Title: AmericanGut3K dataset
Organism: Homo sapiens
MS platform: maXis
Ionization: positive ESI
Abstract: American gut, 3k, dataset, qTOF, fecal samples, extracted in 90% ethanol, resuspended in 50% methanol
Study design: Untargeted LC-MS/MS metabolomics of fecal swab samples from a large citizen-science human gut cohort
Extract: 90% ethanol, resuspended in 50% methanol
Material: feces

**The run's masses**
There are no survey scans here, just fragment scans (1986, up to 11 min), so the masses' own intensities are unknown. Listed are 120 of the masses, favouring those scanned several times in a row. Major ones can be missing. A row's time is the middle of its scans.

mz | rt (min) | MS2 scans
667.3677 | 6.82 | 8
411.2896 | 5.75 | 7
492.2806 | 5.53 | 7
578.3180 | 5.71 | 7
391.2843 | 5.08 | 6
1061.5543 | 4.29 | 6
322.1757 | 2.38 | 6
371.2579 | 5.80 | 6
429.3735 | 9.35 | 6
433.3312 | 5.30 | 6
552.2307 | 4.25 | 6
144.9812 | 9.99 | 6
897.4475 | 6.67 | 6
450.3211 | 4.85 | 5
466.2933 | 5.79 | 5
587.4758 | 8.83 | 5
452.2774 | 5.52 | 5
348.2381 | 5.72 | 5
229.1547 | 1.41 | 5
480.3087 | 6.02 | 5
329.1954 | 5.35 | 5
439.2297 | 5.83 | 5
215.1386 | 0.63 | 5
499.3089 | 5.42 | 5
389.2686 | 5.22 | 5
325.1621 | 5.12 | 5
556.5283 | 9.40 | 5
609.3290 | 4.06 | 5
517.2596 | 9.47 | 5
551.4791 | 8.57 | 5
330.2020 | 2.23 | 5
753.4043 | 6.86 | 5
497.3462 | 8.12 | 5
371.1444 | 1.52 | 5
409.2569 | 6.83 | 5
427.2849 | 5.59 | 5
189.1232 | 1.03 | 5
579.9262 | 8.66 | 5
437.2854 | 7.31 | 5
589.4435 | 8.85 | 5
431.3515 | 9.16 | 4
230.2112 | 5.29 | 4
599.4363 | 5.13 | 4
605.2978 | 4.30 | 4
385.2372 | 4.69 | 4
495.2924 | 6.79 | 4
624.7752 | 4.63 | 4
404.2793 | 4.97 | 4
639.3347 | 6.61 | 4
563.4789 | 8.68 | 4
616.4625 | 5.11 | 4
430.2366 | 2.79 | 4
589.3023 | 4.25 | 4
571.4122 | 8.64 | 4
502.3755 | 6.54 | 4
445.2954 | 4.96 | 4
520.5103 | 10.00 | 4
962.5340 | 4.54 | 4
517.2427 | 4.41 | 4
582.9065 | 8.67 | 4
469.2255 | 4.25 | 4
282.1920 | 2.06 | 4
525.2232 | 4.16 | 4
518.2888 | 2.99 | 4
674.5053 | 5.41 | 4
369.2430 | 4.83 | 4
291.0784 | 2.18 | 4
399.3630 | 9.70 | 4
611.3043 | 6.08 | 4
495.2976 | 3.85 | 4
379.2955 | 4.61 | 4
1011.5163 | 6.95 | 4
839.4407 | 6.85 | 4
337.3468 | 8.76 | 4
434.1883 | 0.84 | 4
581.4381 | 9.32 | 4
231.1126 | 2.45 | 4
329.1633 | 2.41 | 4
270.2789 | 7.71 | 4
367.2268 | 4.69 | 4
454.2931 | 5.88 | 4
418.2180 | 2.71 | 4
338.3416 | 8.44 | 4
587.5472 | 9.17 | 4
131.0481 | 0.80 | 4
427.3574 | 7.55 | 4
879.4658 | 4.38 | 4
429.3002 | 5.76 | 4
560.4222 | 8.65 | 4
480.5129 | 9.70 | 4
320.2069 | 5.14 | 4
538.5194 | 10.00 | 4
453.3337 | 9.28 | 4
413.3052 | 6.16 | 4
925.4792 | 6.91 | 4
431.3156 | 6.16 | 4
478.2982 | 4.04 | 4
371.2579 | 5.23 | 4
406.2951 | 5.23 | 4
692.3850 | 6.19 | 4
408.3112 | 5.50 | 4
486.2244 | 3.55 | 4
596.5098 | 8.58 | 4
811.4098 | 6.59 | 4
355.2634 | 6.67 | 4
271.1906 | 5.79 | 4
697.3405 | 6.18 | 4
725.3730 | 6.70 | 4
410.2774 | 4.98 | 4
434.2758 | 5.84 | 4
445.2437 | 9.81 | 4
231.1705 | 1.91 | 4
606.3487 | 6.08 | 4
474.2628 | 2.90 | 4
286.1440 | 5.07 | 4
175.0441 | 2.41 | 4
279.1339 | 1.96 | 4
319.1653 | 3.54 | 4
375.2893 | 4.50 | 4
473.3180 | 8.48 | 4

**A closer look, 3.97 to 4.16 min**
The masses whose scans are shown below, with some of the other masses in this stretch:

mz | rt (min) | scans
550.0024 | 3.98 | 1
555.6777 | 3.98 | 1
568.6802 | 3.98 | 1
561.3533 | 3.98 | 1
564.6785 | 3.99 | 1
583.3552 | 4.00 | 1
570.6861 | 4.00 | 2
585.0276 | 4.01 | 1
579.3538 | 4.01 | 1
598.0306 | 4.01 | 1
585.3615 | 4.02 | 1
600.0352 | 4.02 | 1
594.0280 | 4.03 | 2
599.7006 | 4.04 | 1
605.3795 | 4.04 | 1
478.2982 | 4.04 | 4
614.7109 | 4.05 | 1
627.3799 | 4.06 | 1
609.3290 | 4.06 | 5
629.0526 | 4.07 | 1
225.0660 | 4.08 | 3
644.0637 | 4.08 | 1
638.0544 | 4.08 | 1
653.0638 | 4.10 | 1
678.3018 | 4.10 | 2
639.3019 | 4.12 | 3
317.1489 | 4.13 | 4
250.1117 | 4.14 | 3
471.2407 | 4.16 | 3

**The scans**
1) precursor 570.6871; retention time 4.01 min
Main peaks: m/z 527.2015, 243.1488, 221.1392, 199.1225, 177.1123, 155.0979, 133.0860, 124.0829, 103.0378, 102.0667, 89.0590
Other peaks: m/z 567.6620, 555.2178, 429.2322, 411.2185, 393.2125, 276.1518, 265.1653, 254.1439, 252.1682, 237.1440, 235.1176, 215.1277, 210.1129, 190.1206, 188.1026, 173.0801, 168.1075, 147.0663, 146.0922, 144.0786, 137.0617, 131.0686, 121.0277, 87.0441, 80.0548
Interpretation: By mass alone: 133.0860 C6H13O3+, 103.0378 C4H7O3+, 89.0590 C4H9O2+, 87.0441 C4H7O2+. Commonly read as 133.0860 (polyethylene glycol unit), 89.0590 (polyethylene glycol unit), though other structures fit.

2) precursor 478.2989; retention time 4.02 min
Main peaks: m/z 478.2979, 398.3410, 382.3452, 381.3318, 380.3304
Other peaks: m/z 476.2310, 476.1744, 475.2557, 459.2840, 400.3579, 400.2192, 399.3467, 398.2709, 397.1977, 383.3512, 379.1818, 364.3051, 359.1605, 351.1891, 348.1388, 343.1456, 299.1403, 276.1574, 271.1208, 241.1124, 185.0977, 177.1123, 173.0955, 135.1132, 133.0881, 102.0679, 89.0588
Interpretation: Ion formula probably C27H44NO4S+. Confidence 0.63. Likely class: Steroids and steroid derivatives.
Annotated peaks:
380.3304: C27H42N+ (H2O4S lost)
382.3452: C27H44N+ (O4S lost)
398.3410: C27H44NO+ (SO3 lost)

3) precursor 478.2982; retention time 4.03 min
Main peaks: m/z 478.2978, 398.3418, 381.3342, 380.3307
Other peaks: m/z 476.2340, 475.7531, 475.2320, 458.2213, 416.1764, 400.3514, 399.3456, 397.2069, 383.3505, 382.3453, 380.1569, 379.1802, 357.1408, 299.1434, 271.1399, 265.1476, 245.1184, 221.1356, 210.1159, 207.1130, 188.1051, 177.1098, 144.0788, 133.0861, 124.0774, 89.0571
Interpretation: Ion formula probably C27H44NO4S+. Confidence 0.63. Likely class: Steroids and steroid derivatives.
Annotated peaks:
380.3307: C27H42N+ (H2O4S lost)
382.3453: C27H44N+ (O4S lost)
398.3418: C27H44NO+ (SO3 lost)
478.2978: C27H44NO4S+ precursor

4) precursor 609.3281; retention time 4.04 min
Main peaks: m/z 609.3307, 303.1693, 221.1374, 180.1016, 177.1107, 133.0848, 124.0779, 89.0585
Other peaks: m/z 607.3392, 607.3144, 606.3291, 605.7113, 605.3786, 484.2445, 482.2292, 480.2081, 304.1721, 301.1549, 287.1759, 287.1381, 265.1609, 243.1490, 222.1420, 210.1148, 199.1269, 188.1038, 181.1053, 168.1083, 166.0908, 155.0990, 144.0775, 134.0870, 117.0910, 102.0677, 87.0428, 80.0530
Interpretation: C33H45N4O7+; most likely C33H44N4O7 as [M+H]+. No structure assigned. Confidence 0.80. Likely class: Tetrapyrroles and derivatives.
Annotated peaks:
117.0910: C6H13O2+
180.1016: C10H14NO2+
243.1490: C15H19N2O+
287.1381: C16H19N2O3+
301.1549: C17H21N2O3+
303.1693: C17H23N2O3+
609.3307: C33H45N4O7+ precursor

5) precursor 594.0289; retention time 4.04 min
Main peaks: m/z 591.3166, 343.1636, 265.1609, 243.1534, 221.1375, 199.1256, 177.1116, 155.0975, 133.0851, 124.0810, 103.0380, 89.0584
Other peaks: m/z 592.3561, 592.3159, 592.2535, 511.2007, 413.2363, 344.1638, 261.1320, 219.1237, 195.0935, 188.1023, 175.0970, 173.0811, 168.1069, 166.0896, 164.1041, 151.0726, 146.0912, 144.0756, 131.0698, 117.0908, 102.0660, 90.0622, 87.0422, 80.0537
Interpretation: By mass alone: 146.0912 C5H12N3O2+, 144.0756 C5H10N3O2+, 103.0380 C4H7O3+.

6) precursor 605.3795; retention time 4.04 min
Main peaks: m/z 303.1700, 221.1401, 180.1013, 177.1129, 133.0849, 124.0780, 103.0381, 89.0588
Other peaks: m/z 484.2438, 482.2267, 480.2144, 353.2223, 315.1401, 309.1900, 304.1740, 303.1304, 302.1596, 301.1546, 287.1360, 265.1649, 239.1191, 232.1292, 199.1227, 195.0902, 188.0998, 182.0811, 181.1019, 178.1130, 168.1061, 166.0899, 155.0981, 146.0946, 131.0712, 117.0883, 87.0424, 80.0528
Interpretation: Ion formula probably C38H53O6+. A better scan would help confirm this. Much of the strong signal is not assigned to this ion.

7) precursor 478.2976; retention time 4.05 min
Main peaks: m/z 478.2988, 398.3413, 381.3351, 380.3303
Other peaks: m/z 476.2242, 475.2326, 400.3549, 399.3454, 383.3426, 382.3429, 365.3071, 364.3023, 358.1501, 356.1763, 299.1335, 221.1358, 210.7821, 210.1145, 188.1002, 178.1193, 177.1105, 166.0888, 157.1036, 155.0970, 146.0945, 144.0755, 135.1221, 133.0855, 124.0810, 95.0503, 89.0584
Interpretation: Ion formula probably C27H44NO4S+. Confidence 0.63. Likely class: Steroids and steroid derivatives.
Annotated peaks:
380.3303: C27H42N+ (H2O4S lost)
398.3413: C27H44NO+ (SO3 lost)
478.2988: C27H44NO4S+ precursor

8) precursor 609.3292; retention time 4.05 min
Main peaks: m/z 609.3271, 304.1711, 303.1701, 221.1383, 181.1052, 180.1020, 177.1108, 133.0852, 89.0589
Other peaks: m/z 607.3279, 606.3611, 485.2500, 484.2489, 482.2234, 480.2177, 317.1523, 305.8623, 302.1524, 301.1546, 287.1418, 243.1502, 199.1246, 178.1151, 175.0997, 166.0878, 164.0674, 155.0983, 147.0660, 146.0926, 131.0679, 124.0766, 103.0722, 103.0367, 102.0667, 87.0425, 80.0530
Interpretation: C33H45N4O7+; most likely C33H44N4O7 as [M+H]+. No structure assigned. Confidence 0.78. Likely class: Tetrapyrroles and derivatives.
Annotated peaks:
102.0667: C3H8N3O+
146.0926: C5H12N3O2+
180.1020: C10H14NO2+
243.1502: C15H19N2O+
287.1418: C21H19O+
301.1546: C17H21N2O3+
303.1701: C17H23N2O3+
484.2489: C31H34NO4+
485.2500: C28H37O7+
609.3271: C33H45N4O7+ precursor

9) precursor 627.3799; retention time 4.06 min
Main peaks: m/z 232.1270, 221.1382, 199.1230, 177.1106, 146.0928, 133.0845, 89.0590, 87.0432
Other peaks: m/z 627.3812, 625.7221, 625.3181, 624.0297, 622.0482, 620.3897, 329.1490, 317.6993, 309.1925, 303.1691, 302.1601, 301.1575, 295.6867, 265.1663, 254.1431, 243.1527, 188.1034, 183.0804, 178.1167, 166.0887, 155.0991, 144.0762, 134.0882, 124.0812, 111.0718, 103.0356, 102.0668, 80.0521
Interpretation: By mass alone: 89.0590 C4H9O2+, 87.0432 C4H7O2+. Commonly read as 89.0590 (polyethylene glycol unit), though other structures fit.

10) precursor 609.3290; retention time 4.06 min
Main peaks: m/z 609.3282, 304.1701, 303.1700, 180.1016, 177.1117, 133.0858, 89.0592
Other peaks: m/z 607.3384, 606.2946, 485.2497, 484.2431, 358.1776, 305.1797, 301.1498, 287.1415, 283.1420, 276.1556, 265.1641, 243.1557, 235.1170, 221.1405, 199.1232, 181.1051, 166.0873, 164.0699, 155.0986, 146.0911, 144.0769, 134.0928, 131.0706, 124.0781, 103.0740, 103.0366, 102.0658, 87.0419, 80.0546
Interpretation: C33H45N4O7+; most likely C33H44N4O7 as [M+H]+. No structure assigned. Confidence 0.80. Likely class: Tetrapyrroles and derivatives.
Annotated peaks:
102.0658: C3H8N3O+
180.1016: C10H14NO2+
199.1232: C13H15N2+
303.1700: C17H23N2O3+
304.1701: C21H22NO+
484.2431: C26H34N3O6+
609.3282: C33H45N4O7+ precursor

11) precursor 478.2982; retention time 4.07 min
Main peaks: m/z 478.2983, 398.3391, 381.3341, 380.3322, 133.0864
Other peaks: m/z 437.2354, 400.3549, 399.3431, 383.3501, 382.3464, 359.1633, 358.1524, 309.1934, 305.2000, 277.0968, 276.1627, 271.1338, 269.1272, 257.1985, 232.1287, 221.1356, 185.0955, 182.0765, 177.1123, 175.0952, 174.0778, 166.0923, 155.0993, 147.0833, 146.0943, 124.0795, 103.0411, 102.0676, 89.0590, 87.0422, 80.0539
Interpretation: Ion formula probably C27H44NO4S+. Confidence 0.60.
Annotated peaks:
380.3322: C27H42N+ (H2O4S lost)
382.3464: C27H44N+ (O4S lost)
398.3391: C27H44NO+ (SO3 lost)
478.2983: C27H44NO4S+ precursor

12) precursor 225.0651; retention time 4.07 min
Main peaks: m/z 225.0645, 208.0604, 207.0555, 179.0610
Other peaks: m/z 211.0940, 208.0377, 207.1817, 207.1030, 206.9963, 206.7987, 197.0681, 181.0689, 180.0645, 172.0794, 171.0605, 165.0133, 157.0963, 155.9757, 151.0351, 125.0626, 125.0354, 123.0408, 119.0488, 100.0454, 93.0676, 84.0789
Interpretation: [M+H]+ of C13H8N2O2, probably phenazine-1-carboxylic acid, O=C(O)c1cccc2nc3ccccc3nc12. Confidence 0.89. Likely class: Diazanaphthalenes. A better scan would help confirm this.
Annotated peaks:
179.0610: C12H7N2+ (CH2O2 lost)
207.0555: C13H7N2O+ (H2O lost)
225.0645: C13H9N2O2+ precursor
Structure candidates for C13H8N2O2 [M+H]+, most likely first:
phenazine-1-carboxylic acid, O=C(O)c1cccc2nc3ccccc3nc12 (89%)
other (11%)

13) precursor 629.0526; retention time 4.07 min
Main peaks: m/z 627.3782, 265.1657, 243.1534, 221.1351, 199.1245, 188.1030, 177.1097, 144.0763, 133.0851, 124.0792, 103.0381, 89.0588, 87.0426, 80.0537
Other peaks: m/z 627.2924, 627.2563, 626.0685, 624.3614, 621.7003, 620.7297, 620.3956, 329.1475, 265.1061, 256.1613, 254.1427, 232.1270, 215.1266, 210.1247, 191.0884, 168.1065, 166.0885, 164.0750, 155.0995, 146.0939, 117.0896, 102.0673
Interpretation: By mass alone: 103.0381 C4H7O3+, 89.0588 C4H9O2+. Commonly read as 89.0588 (polyethylene glycol unit), though other structures fit.

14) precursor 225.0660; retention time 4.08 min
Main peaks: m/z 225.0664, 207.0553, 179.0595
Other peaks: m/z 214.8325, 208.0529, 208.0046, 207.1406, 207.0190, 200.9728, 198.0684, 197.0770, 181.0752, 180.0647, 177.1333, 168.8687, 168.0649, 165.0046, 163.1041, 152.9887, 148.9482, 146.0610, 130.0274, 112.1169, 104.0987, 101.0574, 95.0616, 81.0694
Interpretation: [M+H]+ of C13H8N2O2, probably phenazine-1-carboxylic acid, O=C(O)c1cccc2nc3ccccc3nc12. Confidence 0.89. Likely class: Diazanaphthalenes. A better scan would help confirm this.
Annotated peaks:
179.0595: C12H7N2+ (CH2O2 lost)
207.0553: C13H7N2O+ (H2O lost)
225.0664: C13H9N2O2+ precursor
Structure candidates for C13H8N2O2 [M+H]+, most likely first:
phenazine-1-carboxylic acid, O=C(O)c1cccc2nc3ccccc3nc12 (89%)
other (11%)

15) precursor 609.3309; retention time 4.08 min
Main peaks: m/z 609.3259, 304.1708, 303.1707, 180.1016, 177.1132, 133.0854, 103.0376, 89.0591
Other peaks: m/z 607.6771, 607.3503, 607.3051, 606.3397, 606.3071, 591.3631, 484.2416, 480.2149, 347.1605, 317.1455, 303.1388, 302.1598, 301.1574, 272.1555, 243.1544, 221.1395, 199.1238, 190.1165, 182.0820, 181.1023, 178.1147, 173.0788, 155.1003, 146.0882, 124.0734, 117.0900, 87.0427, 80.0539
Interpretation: C33H45N4O7+; most likely C33H44N4O7 as [M+H]+. No structure assigned. Confidence 0.79. Likely class: Tetrapyrroles and derivatives.
Annotated peaks:
117.0900: C6H13O2+
180.1016: C10H14NO2+
199.1238: C13H15N2+
301.1574: C22H21O+
303.1388: C21H19O2+
303.1707: C17H23N2O3+
304.1708: C21H22NO+
317.1455: C12H21N4O6+
347.1605: C18H23N2O5+
484.2416: C26H34N3O6+
609.3259: C33H45N4O7+ precursor

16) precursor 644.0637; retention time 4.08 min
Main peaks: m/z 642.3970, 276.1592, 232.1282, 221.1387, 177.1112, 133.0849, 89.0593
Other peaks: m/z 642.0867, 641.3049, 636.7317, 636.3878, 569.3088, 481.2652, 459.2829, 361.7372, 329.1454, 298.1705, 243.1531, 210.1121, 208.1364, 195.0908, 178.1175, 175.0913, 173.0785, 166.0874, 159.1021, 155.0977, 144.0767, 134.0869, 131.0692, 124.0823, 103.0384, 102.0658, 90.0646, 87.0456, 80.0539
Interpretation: By mass alone: 159.1021 C8H15O3+, 103.0384 C4H7O3+, 89.0593 C4H9O2+. Commonly read as 89.0593 (polyethylene glycol unit), though other structures fit.

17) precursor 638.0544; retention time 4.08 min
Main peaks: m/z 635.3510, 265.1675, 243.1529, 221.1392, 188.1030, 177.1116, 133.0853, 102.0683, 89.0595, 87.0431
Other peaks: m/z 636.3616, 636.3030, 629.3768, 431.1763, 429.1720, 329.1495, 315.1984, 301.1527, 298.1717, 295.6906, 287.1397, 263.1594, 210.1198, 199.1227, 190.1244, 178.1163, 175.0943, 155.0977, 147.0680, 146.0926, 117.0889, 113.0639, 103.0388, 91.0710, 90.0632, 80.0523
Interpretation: By mass alone: 103.0388 C4H7O3+, 89.0595 C4H9O2+, 87.0431 C4H7O2+. Commonly read as 89.0595 (polyethylene glycol unit), though other structures fit.

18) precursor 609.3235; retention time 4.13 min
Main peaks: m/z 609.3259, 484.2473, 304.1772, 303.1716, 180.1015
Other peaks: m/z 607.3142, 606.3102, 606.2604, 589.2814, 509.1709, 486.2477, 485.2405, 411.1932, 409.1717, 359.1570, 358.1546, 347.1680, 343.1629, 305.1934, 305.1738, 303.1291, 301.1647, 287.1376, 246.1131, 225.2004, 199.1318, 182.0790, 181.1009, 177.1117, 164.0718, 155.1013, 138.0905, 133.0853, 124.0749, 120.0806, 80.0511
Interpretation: Ion formula probably C33H45N4O7+. A better scan would help confirm this. Confidence 0.64.
Annotated peaks:
120.0806: C8H10N+
124.0749: C7H10NO+
180.1015: C10H14NO2+
181.1009: C14H13+
287.1376: C16H19N2O3+
343.1629: C19H23N2O4+
411.1932: C23H27N2O5+
484.2473: C31H34NO4+
609.3259: C33H45N4O7+ precursor

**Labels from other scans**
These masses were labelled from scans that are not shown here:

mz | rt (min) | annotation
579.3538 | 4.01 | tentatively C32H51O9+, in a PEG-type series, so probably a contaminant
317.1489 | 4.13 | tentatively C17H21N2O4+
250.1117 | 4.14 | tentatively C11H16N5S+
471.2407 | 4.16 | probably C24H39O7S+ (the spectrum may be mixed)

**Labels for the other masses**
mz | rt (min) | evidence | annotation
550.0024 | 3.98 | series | likely a PEG-type polymer or detergent, one of a series 44.026 Da apart in neutral mass
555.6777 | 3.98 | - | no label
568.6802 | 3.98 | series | likely a PEG-type polymer or detergent, one of a series 44.026 Da apart in neutral mass
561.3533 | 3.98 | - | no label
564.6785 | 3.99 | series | likely a PEG-type polymer or detergent, one of a series 44.026 Da apart in neutral mass
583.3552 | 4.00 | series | likely a PEG-type polymer or detergent, one of a series 44.026 Da apart in neutral mass
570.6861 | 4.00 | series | likely a PEG-type polymer or detergent, one of a series 44.026 Da apart in neutral mass
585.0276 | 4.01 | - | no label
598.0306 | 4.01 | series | likely a PEG-type polymer or detergent, one of a series 44.026 Da apart in neutral mass
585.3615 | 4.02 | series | likely a PEG-type polymer or detergent, one of a series 44.026 Da apart in neutral mass
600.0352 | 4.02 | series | likely a PEG-type polymer or detergent, one of a series 44.026 Da apart in neutral mass
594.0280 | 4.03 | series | likely a PEG-type polymer or detergent, one of a series 44.026 Da apart in neutral mass
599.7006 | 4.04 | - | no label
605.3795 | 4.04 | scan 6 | tentatively C38H53O6+ (the spectrum may be mixed)
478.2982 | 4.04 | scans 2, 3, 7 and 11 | tentatively C27H44NO4S+
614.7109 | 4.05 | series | likely a PEG-type polymer or detergent, one of a series 44.026 Da apart in neutral mass
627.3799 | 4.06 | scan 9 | no label
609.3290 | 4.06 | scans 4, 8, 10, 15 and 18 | probably C33H44N4O7 [M+H]+
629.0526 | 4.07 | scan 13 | no label
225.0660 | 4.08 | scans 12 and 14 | likely phenazine-1-carboxylic acid, C13H8N2O2 [M+H]+
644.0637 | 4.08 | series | likely a PEG-type polymer or detergent, one of a series 44.026 Da apart in neutral mass
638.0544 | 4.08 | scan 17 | no label
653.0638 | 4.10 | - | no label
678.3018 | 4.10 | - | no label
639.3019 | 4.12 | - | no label